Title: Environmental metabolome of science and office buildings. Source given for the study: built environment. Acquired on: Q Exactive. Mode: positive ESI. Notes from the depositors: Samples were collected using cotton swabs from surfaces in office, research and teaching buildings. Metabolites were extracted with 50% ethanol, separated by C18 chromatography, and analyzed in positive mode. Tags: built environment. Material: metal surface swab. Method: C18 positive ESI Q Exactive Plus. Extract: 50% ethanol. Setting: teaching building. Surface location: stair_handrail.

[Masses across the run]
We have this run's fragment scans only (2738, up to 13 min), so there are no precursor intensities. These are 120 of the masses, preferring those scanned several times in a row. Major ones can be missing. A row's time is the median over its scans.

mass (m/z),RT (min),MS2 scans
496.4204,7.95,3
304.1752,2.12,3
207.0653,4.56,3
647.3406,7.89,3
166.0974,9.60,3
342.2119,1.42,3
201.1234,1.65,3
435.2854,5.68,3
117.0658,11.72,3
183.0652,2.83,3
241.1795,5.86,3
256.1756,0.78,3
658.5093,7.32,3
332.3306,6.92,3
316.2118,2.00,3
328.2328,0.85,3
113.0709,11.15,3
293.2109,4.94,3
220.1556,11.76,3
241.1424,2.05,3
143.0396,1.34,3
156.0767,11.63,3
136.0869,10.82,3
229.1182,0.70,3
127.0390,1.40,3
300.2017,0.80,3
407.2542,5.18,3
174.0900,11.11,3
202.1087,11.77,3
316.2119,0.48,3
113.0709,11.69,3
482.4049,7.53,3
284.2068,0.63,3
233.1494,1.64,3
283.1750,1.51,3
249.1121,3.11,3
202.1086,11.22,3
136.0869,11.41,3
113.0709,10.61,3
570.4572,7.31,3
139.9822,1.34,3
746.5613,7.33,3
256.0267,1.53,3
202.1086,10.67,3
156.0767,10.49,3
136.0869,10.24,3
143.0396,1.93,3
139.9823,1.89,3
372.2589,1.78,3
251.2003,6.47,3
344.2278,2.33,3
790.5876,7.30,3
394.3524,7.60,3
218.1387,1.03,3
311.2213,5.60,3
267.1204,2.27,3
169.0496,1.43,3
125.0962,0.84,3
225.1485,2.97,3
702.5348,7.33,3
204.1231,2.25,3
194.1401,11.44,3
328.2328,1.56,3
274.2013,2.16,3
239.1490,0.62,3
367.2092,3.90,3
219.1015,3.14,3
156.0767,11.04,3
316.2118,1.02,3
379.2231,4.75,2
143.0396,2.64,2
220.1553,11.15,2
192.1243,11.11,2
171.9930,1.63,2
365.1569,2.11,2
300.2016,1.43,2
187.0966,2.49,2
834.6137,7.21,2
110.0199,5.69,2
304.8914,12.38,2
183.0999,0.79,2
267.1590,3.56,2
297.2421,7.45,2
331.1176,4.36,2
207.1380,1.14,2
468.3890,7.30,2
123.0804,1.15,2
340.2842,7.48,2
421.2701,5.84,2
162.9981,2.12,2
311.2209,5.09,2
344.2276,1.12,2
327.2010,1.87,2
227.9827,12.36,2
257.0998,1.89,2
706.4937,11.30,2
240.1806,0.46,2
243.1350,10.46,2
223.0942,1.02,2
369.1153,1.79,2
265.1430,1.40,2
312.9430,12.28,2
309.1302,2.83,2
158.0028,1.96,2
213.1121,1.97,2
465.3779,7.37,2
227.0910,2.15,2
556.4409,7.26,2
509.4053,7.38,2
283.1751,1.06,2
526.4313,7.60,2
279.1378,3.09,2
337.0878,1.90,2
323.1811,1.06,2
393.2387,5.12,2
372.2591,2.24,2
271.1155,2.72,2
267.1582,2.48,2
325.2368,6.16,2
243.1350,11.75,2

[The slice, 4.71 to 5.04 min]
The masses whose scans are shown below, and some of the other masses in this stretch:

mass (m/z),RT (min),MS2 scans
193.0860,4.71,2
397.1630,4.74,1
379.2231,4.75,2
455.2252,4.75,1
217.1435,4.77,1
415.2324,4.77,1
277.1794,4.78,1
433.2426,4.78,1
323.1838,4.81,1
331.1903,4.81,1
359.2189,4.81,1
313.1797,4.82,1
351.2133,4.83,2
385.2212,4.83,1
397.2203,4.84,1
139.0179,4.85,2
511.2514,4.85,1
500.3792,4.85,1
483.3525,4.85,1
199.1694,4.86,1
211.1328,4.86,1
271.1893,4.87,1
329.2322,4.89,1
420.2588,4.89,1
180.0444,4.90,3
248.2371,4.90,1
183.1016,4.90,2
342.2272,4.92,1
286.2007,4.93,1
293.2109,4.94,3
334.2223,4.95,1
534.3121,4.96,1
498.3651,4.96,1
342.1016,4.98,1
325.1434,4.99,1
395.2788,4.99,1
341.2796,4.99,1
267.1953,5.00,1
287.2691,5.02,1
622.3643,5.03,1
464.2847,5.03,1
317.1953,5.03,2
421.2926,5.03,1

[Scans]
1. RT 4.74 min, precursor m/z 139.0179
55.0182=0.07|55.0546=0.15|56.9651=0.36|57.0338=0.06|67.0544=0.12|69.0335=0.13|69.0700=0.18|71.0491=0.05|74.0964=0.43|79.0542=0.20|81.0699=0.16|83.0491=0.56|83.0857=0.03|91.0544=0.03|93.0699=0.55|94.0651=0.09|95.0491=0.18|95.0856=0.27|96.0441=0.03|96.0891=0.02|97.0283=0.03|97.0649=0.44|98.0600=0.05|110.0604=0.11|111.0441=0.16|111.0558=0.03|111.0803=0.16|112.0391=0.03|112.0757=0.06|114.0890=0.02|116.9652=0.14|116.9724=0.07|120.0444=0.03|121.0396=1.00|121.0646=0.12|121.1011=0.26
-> Fragments with one fitting formula: 57.0338 C3H5O+, 55.0546 C4H7+.

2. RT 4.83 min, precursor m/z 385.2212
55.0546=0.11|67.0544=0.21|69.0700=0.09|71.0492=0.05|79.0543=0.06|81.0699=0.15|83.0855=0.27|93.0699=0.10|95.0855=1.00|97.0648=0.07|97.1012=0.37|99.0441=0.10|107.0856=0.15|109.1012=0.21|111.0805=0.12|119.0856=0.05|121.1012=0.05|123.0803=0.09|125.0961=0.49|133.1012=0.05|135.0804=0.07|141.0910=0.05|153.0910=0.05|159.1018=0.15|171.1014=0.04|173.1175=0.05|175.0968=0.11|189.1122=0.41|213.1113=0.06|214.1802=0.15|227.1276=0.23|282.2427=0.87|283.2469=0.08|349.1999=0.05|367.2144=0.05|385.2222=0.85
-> Ion formula probably C20H33O7+. This ion alone may not settle the call.
Assigned peaks: 55.0546 C4H7+; 67.0544 C5H7+; 69.0700 C5H9+; 71.0492 C4H7O+; 79.0543 C6H7+; 81.0699 C6H9+; 83.0855 C6H11+; 93.0699 C7H9+; 95.0855 C7H11+; 97.0648 C6H9O+; 97.1012 C7H13+; 99.0441 C5H7O2+; 107.0856 C8H11+; 109.1012 C8H13+; 111.0805 C7H11O+; 119.0856 C9H11+; 121.1012 C9H13+; 123.0803 C8H11O+; 125.0961 C8H13O+; 133.1012 C10H13+; 135.0804 C9H11O+; 141.0910 C8H13O2+; 153.0910 C9H13O2+; 159.1018 C8H15O3+; 171.1014 C9H15O3+; 173.1175 C9H17O3+; 175.0968 C8H15O4+; 189.1122 C9H17O4+; 213.1113 C11H17O4+; 227.1276 C12H19O4+; 349.1999 C20H29O5+ loss of 2 H2O; 385.2222 precursor

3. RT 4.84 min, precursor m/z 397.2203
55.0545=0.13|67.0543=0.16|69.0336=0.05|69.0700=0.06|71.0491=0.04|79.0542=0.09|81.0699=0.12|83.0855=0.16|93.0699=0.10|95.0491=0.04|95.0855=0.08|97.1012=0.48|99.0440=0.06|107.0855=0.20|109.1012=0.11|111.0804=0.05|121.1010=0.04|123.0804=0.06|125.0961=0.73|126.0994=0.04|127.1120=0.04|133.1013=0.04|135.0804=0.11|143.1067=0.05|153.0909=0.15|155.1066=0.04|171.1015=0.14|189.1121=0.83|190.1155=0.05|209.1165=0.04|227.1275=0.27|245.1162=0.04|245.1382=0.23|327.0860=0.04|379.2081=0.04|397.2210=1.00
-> Ion formula probably C21H33O7+. This ion alone may not settle the call.
Assigned peaks: 55.0545 C4H7+; 67.0543 C5H7+; 69.0336 C4H5O+; 69.0700 C5H9+; 71.0491 C4H7O+; 79.0542 C6H7+; 81.0699 C6H9+; 83.0855 C6H11+; 93.0699 C7H9+; 95.0491 C6H7O+; 95.0855 C7H11+; 97.1012 C7H13+; 99.0440 C5H7O2+; 107.0855 C8H11+; 109.1012 C8H13+; 111.0804 C7H11O+; 121.1010 C9H13+; 123.0804 C8H11O+; 125.0961 C8H13O+; 127.1120 C8H15O+; 133.1013 C10H13+; 135.0804 C9H11O+; 143.1067 C8H15O2+; 153.0909 C9H13O2+; 155.1066 C9H15O2+; 171.1015 C9H15O3+; 189.1121 C9H17O4+; 209.1165 C12H17O3+; 227.1275 C12H19O4+; 245.1382 C12H21O5+; 397.2210 precursor

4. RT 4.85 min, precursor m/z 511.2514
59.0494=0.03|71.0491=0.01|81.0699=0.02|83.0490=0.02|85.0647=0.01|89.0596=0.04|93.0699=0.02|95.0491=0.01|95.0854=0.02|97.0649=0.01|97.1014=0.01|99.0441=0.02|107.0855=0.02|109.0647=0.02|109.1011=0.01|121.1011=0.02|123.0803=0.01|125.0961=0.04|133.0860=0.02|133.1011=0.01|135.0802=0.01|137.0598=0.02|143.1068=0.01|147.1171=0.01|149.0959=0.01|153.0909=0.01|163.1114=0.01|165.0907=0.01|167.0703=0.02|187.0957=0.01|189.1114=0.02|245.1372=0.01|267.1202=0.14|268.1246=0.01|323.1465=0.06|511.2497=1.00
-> Ion formula probably C24H40NaO10+.
Assigned peaks: 59.0494 C3H7O+; 71.0491 C4H7O+; 81.0699 C6H9+; 83.0490 C5H7O+; 85.0647 C5H9O+; 89.0596 C4H9O2+; 93.0699 C7H9+; 95.0491 C6H7O+; 95.0854 C7H11+; 97.0649 C6H9O+; 97.1014 C7H13+; 99.0441 C5H7O2+; 107.0855 C8H11+; 109.0647 C7H9O+; 109.1011 C8H13+; 121.1011 C9H13+; 123.0803 C8H11O+; 125.0961 C8H13O+; 133.0860 C6H13O3+; 133.1011 C10H13+; 135.0802 C9H11O+; 137.0598 C8H9O2+; 143.1068 C8H15O2+; 147.1171 C11H15+; 149.0959 C10H13O+; 153.0909 C9H13O2+; 163.1114 C11H15O+; 165.0907 C10H13O2+; 167.0703 C9H11O3+; 187.0957 C9H15O4+; 189.1114 C9H17O4+; 267.1202 C12H20NaO5+; 323.1465 C15H24NaO6+; 511.2497 precursor

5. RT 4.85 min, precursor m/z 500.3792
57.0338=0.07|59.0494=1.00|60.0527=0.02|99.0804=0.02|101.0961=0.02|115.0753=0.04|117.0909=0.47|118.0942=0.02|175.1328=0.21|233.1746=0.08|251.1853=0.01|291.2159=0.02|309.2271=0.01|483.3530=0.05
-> [M+NH4]+ of C24H50O9, probably PPG (8), CC(O)COC(C)COC(C)COC(C)COC(C)COC(C)COC(C)COC(C)CO. Likely class: Organooxygen compounds.
Structure candidates for C24H50O9 [M+NH4]+, most likely first: PPG (8), CC(O)COC(C)COC(C)COC(C)COC(C)COC(C)COC(C)COC(C)CO, p=0.72; CC(O)COC(C)COC(C)COC(C)COCC(C)OCC(C)OCC(C)OCC(C)O, p=0.06; not listed, p=0.22
Assigned peaks: 57.0338 C3H5O+; 59.0494 C3H7O+; 117.0909 C6H13O2+; 175.1328 C9H19O3+; 233.1746 C12H25O4+; 483.3530 C24H51O9+ loss of NH3

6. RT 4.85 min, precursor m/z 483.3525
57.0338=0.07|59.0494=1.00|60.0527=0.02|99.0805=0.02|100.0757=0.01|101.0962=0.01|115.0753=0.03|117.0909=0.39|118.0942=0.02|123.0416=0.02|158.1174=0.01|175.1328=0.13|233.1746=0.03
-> Elutes with scan 5, and together they fit one molecule, C24H50O9, as [M+NH4]+ there and [M+H]+ here. Neutral formula C24H50O9 ([M+H]+); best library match PPG (8), SMILES CC(O)COC(C)COC(C)COC(C)COC(C)COC(C)COC(C)COC(C)CO.
Assigned peaks: 57.0338 C3H5O+; 59.0494 C3H7O+; 99.0805 C6H11O+; 101.0962 C6H13O+; 115.0753 C6H11O2+; 117.0909 C6H13O2+; 175.1328 C9H19O3+; 233.1746 C12H25O4+

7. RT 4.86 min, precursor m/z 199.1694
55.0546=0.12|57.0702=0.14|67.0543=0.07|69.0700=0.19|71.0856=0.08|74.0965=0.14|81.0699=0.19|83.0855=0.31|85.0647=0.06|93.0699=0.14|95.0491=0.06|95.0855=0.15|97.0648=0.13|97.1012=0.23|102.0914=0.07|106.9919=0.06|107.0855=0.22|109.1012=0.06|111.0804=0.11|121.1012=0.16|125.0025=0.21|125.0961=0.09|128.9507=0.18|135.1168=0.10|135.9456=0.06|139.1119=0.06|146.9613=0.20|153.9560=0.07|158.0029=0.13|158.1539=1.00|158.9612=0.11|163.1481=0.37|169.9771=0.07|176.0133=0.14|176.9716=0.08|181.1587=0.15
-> Ion formula C12H23O2+; adduct and structure open.
Assigned peaks: 55.0546 C4H7+; 57.0702 C4H9+; 67.0543 C5H7+; 69.0700 C5H9+; 71.0856 C5H11+; 81.0699 C6H9+; 83.0855 C6H11+; 85.0647 C5H9O+; 93.0699 C7H9+; 95.0491 C6H7O+; 95.0855 C7H11+; 97.0648 C6H9O+; 97.1012 C7H13+; 107.0855 C8H11+; 109.1012 C8H13+ loss of C4H10O2; 111.0804 C7H11O+ loss of C5H12O; 121.1012 C9H13+; 125.0961 C8H13O+ loss of C4H10O; 135.1168 C10H15+; 139.1119 C9H15O+ loss of C3H8O; 163.1481 C12H19+ loss of 2 H2O; 181.1587 C12H21O+ loss of H2O

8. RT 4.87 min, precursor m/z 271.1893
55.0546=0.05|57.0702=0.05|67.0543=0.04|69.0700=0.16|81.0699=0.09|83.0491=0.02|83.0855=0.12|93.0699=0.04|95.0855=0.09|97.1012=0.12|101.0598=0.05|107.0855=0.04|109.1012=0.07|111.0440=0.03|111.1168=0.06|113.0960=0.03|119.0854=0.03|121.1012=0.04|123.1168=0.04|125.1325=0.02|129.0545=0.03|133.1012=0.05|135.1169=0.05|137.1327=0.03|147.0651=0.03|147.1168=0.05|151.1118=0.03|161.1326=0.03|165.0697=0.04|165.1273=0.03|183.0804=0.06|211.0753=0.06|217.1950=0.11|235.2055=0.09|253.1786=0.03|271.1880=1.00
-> Level 3: related to the [M+H]+ ion of Nephrosteranic acid, CCCCCCCCCCCC1OC(=O)C(C)C1C(=O)O, with -C2H4 (-28.0313 Da). So [M+H]+ of C15H26O4. The scaffold is a hypothesis.
Assigned peaks: 55.0546 C4H7+; 57.0702 C4H9+; 67.0543 C5H7+; 69.0700 C5H9+; 81.0699 C6H9+; 83.0491 C5H7O+; 83.0855 C6H11+; 93.0699 C7H9+; 95.0855 C7H11+; 97.1012 C7H13+; 107.0855 C8H11+; 109.1012 C8H13+; 119.0854 C9H11+; 121.1012 C9H13+; 123.1168 C9H15+; 133.1012 C10H13+; 135.1169 C10H15+; 137.1327 C10H17+; 147.1168 C11H15+; 151.1118 C10H15O+; 161.1326 C12H17+; 271.1880 precursor

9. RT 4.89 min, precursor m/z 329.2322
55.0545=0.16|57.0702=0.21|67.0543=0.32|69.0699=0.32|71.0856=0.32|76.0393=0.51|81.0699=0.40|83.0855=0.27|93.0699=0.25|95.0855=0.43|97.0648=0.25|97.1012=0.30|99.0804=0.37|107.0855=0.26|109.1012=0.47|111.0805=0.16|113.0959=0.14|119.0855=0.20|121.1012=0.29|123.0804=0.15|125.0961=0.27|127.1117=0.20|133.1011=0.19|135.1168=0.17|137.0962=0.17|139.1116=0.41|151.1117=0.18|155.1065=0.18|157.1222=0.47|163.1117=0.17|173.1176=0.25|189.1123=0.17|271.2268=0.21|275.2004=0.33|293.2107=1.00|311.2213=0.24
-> C18H33O5+; most likely C18H32O5 as [M+H]+. No structure assigned.
Assigned peaks: 55.0545 C4H7+; 57.0702 C4H9+; 67.0543 C5H7+; 69.0699 C5H9+; 71.0856 C5H11+; 81.0699 C6H9+; 83.0855 C6H11+; 93.0699 C7H9+; 95.0855 C7H11+; 97.0648 C6H9O+; 97.1012 C7H13+; 99.0804 C6H11O+; 107.0855 C8H11+; 109.1012 C8H13+; 111.0805 C7H11O+; 113.0959 C7H13O+; 119.0855 C9H11+; 121.1012 C9H13+; 123.0804 C8H11O+; 125.0961 C8H13O+; 127.1117 C8H15O+; 133.1011 C10H13+; 135.1168 C10H15+; 137.0962 C9H13O+; 139.1116 C9H15O+; 151.1117 C10H15O+; 155.1065 C9H15O2+; 157.1222 C9H17O2+; 163.1117 C11H15O+; 173.1176 C9H17O3+; 189.1123 C9H17O4+; 271.2268 C16H31O3+ loss of C2H2O2; 275.2004 C18H27O2+ loss of 3 H2O; 293.2107 C18H29O3+ loss of 2 H2O; 311.2213 C18H31O4+ loss of H2O

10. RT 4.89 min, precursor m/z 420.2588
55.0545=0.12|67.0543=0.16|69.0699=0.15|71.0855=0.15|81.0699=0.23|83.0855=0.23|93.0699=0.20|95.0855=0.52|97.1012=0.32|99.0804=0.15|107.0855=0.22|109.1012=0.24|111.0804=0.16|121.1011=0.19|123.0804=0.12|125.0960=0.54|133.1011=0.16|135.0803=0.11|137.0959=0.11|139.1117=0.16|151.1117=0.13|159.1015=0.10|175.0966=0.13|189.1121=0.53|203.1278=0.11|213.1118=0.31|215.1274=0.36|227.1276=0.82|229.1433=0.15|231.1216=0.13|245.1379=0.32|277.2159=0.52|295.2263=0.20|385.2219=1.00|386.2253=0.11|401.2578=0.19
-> Ion formula probably C20H38NO8+.
Assigned peaks: 55.0545 C4H7+; 67.0543 C5H7+; 69.0699 C5H9+; 71.0855 C5H11+; 81.0699 C6H9+; 83.0855 C6H11+; 93.0699 C7H9+; 95.0855 C7H11+; 97.1012 C7H13+; 99.0804 C6H11O+; 107.0855 C8H11+; 109.1012 C8H13+; 111.0804 C7H11O+; 121.1011 C9H13+; 123.0804 C8H11O+; 125.0960 C8H13O+; 133.1011 C10H13+; 135.0803 C9H11O+; 137.0959 C9H13O+; 139.1117 C9H15O+; 151.1117 C10H15O+; 159.1015 C8H15O3+; 175.0966 C8H15O4+; 189.1121 C9H17O4+; 203.1278 C10H19O4+; 213.1118 C11H17O4+; 215.1274 C11H19O4+; 227.1276 C12H19O4+; 229.1433 C12H21O4+; 231.1216 C11H19O5+; 245.1379 C12H21O5+; 277.2159 C18H29O2+; 295.2263 C18H31O3+; 385.2219 C20H33O7+ loss of H2O + NH3

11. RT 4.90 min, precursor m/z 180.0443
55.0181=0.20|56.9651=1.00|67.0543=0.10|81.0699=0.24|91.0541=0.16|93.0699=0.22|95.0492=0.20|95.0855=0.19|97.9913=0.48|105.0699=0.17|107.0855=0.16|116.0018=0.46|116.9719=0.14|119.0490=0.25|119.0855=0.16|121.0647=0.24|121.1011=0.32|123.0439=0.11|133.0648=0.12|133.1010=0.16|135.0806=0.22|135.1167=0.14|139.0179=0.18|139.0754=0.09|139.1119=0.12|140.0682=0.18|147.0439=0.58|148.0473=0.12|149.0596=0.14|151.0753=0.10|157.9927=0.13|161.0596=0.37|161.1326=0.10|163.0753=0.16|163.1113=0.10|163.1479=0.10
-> Fragments with one fitting formula: 105.0699 C8H9+, 67.0543 C5H7+, 55.0181 C3H3O+.

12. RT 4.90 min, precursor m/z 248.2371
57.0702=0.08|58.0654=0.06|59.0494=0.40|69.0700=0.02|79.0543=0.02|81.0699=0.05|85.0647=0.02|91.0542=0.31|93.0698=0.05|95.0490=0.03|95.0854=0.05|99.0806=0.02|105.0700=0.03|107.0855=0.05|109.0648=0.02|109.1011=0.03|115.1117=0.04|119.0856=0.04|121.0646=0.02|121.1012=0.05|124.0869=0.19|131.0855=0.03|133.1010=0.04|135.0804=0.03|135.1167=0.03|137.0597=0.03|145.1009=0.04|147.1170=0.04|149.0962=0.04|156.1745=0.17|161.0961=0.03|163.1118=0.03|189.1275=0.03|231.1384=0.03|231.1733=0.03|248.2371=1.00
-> Ion formula C17H30N+; adduct and structure open. Likely class: Benzene and substituted derivatives.
Assigned peaks: 57.0702 C4H9+; 58.0654 C3H8N+; 69.0700 C5H9+; 79.0543 C6H7+; 81.0699 C6H9+; 91.0542 C7H7+; 93.0698 C7H9+; 95.0854 C7H11+; 105.0700 C8H9+; 107.0855 C8H11+; 109.1011 C8H13+; 119.0856 C9H11+; 121.1012 C9H13+; 131.0855 C10H11+; 133.1010 C10H13+; 135.1167 C10H15+; 147.1170 C11H15+; 156.1745 C10H22N+ loss of C7H8; 248.2371 precursor

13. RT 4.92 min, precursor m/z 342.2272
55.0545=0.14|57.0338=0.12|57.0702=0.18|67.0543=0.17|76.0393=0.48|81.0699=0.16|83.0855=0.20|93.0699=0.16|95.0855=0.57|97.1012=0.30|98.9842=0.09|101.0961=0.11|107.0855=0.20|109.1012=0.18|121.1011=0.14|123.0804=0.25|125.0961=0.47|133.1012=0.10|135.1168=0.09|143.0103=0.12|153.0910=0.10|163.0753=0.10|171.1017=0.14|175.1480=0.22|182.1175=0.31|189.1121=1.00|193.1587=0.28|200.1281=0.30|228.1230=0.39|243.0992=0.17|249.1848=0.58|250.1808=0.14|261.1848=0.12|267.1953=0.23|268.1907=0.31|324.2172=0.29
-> A weak lead: FA 16:2;O2 amide of glycine, C18H31NO5, [M+H]+.
Assigned peaks: 55.0545 C4H7+; 57.0338 C3H5O+; 57.0702 C4H9+; 67.0543 C5H7+; 76.0393 C2H6NO2+; 81.0699 C6H9+; 83.0855 C6H11+; 93.0699 C7H9+; 95.0855 C7H11+; 97.1012 C7H13+; 101.0961 C6H13O+; 107.0855 C8H11+; 109.1012 C8H13+; 121.1011 C9H13+; 123.0804 C8H11O+; 125.0961 C8H13O+; 133.1012 C10H13+; 135.1168 C10H15+; 153.0910 C9H13O2+; 163.0753 C10H11O2+; 171.1017 C9H15O3+; 175.1480 C13H19+; 182.1175 C10H16NO2+; 189.1121 C9H17O4+; 193.1587 C13H21O+; 200.1281 C10H18NO3+; 228.1230 C11H18NO4+; 249.1848 C16H25O2+ loss of C2H7NO3; 250.1808 C15H24NO2+ loss of C3H8O3; 261.1848 C17H25O2+; 267.1953 C16H27O3+ loss of C2H5NO2; 268.1907 C15H26NO3+ loss of C3H6O2; 324.2172 C18H30NO4+ loss of H2O

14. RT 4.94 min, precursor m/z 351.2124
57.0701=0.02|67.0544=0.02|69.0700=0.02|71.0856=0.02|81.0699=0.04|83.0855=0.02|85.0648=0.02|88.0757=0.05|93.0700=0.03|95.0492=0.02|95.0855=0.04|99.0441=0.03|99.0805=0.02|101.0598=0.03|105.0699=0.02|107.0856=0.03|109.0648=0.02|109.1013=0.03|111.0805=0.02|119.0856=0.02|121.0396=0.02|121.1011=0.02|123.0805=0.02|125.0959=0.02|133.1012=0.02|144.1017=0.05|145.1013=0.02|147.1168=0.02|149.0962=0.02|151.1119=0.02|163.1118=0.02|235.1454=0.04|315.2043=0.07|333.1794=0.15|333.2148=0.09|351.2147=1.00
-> Appears at about the same time as scan 9, and the two masses fit one molecule, C18H32O5, as [M+H]+ there and [M+Na]+ here. Going by this scan only: Fragments with one fitting formula: 151.1119 C10H15O+, 149.0962 C10H13O+, 147.1168 C11H15+, 145.1013 C11H13+, 144.1017 C7H14NO2+, 133.1012 C10H13+, 125.0959 C8H13O+, 123.0805 C8H11O+, 121.1011 C9H13+, 119.0856 C9H11+, 111.0805 C7H11O+, 109.1013 C8H13+, 109.0648 C7H9O+, 107.0856 C8H11+, 105.0699 C8H9+, 101.0598 C5H9O2+, 99.0805 C6H11O+, 99.0441 C5H7O2+, 95.0855 C7H11+, 95.0492 C6H7O+, 93.0700 C7H9+, 88.0757 C4H10NO+, 85.0648 C5H9O+, 83.0855 C6H11+, 81.0699 C6H9+, 71.0856 C5H11+, 69.0700 C5H9+, 67.0544 C5H7+, 57.0701 C4H9+.

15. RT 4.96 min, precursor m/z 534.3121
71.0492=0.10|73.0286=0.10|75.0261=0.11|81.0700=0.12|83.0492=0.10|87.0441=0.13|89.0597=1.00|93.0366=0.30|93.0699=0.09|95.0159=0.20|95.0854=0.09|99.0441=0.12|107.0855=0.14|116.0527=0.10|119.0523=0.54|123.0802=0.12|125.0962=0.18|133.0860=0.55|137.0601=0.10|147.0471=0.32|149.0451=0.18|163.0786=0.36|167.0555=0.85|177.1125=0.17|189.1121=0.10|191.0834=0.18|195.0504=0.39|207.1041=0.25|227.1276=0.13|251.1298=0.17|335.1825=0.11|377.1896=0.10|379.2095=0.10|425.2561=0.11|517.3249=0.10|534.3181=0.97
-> Fragments with one fitting formula: 137.0601 C8H9O2+, 133.0860 C6H13O3+, 125.0962 C8H13O+, 123.0802 C8H11O+, 107.0855 C8H11+, 99.0441 C5H7O2+, 95.0854 C7H11+, 93.0699 C7H9+, 89.0597 C4H9O2+, 87.0441 C4H7O2+, 83.0492 C5H7O+, 81.0700 C6H9+, 73.0286 C3H5O2+, 71.0492 C4H7O+.

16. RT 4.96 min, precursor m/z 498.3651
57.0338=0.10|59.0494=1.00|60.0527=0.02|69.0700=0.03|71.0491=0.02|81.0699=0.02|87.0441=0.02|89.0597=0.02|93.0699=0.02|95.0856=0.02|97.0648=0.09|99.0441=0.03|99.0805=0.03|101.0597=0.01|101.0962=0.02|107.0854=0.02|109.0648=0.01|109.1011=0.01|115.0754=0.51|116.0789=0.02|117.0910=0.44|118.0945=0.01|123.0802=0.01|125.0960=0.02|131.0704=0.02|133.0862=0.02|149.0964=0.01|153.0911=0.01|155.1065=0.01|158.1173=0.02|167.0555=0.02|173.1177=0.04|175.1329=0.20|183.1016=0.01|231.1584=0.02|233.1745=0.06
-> C24H52NO9+; most likely C24H48O9 as [M+NH4]+. No structure assigned.
Assigned peaks: 57.0338 C3H5O+; 59.0494 C3H7O+; 97.0648 C6H9O+; 115.0754 C6H11O2+; 117.0910 C6H13O2+; 173.1177 C9H17O3+; 175.1329 C9H19O3+; 233.1745 C12H25O4+

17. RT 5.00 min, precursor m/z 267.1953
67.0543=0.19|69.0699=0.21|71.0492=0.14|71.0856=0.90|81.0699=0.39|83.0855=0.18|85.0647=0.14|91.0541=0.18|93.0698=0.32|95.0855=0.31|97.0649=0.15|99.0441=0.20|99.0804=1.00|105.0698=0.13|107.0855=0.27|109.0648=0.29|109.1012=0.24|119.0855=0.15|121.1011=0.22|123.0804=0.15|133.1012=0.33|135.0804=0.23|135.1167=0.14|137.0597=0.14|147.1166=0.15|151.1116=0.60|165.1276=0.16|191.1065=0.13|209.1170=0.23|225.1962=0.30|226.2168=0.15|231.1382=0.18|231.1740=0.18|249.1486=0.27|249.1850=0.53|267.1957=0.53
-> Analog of FA 18:2;O; mass difference -30.0470, -C2H6. Ion C16H27O3+, neutral C16H26O3. The link is tentative.
Assigned peaks: 67.0543 C5H7+; 69.0699 C5H9+; 71.0856 C5H11+; 81.0699 C6H9+; 83.0855 C6H11+; 91.0541 C7H7+; 93.0698 C7H9+; 95.0855 C7H11+; 97.0649 C6H9O+; 99.0804 C6H11O+; 105.0698 C8H9+; 107.0855 C8H11+; 109.1012 C8H13+; 119.0855 C9H11+; 121.1011 C9H13+; 123.0804 C8H11O+; 133.1012 C10H13+; 135.0804 C9H11O+; 135.1167 C10H15+; 147.1166 C11H15+; 151.1116 C10H15O+; 165.1276 C11H17O+; 231.1740 C16H23O+ loss of 2 H2O; 249.1850 C16H25O2+ loss of H2O; 267.1957 precursor

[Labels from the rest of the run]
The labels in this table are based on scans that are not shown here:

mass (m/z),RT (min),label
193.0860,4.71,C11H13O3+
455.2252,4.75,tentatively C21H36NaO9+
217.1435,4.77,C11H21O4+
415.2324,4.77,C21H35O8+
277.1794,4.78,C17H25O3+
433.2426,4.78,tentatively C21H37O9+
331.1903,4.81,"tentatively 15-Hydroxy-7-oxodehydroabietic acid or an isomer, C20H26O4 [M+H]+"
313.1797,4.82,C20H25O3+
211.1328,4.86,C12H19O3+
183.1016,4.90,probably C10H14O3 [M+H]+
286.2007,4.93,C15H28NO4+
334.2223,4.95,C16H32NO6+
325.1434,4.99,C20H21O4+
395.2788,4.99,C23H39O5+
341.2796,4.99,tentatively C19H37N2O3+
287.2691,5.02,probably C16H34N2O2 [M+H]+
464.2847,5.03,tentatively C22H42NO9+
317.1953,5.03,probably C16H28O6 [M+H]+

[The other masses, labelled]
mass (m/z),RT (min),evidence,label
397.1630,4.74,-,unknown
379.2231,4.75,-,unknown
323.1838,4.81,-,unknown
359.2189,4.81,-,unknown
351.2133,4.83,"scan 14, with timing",probably [M+Na]+ of the molecule that gives 329.2322 (C18H32O5)
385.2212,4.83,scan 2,tentatively C20H33O7+
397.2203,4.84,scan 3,tentatively C21H33O7+
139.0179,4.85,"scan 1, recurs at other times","unknown (perhaps background, or a peak's tail)"
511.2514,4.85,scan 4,tentatively C24H40NaO10+
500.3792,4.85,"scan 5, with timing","probably [M+NH4]+ of the molecule that gives 483.3525 (putatively PPG (8)), usually a lab contaminant"
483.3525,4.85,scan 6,"putatively PPG (8), C24H50O9 [M+H]+, usually a lab contaminant"
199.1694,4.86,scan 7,C12H23O2+
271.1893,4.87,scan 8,probably C15H26O4 [M+H]+
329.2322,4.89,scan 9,probably C18H32O5 [M+H]+
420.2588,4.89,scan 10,tentatively C20H38NO8+
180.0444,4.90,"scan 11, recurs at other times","unknown (perhaps background, or a peak's tail)"
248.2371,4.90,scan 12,C17H30N+
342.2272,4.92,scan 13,"tentatively FA 16:2;O2 amide of glycine, C18H31NO5 [M+H]+"
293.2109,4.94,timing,probably [M+H-2H2O]+ of the molecule that gives 329.2322 (C18H32O5)
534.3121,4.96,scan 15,unknown
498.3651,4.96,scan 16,probably C24H48O9 [M+NH4]+
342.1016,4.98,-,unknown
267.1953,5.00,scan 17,C16H27O3+
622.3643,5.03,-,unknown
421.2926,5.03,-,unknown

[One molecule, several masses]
- At 4.85 min, 2 masses probably come from one molecule, putatively PPG (8) (C24H50O9), usually a lab contaminant: 483.3525 [M+H]+ and 500.3792 [M+NH4]+.
- At 4.89 min, 3 masses probably come from one molecule, C18H32O5: 329.2322 [M+H]+, 351.2133 [M+Na]+ and 293.2109 [M+H-2H2O]+.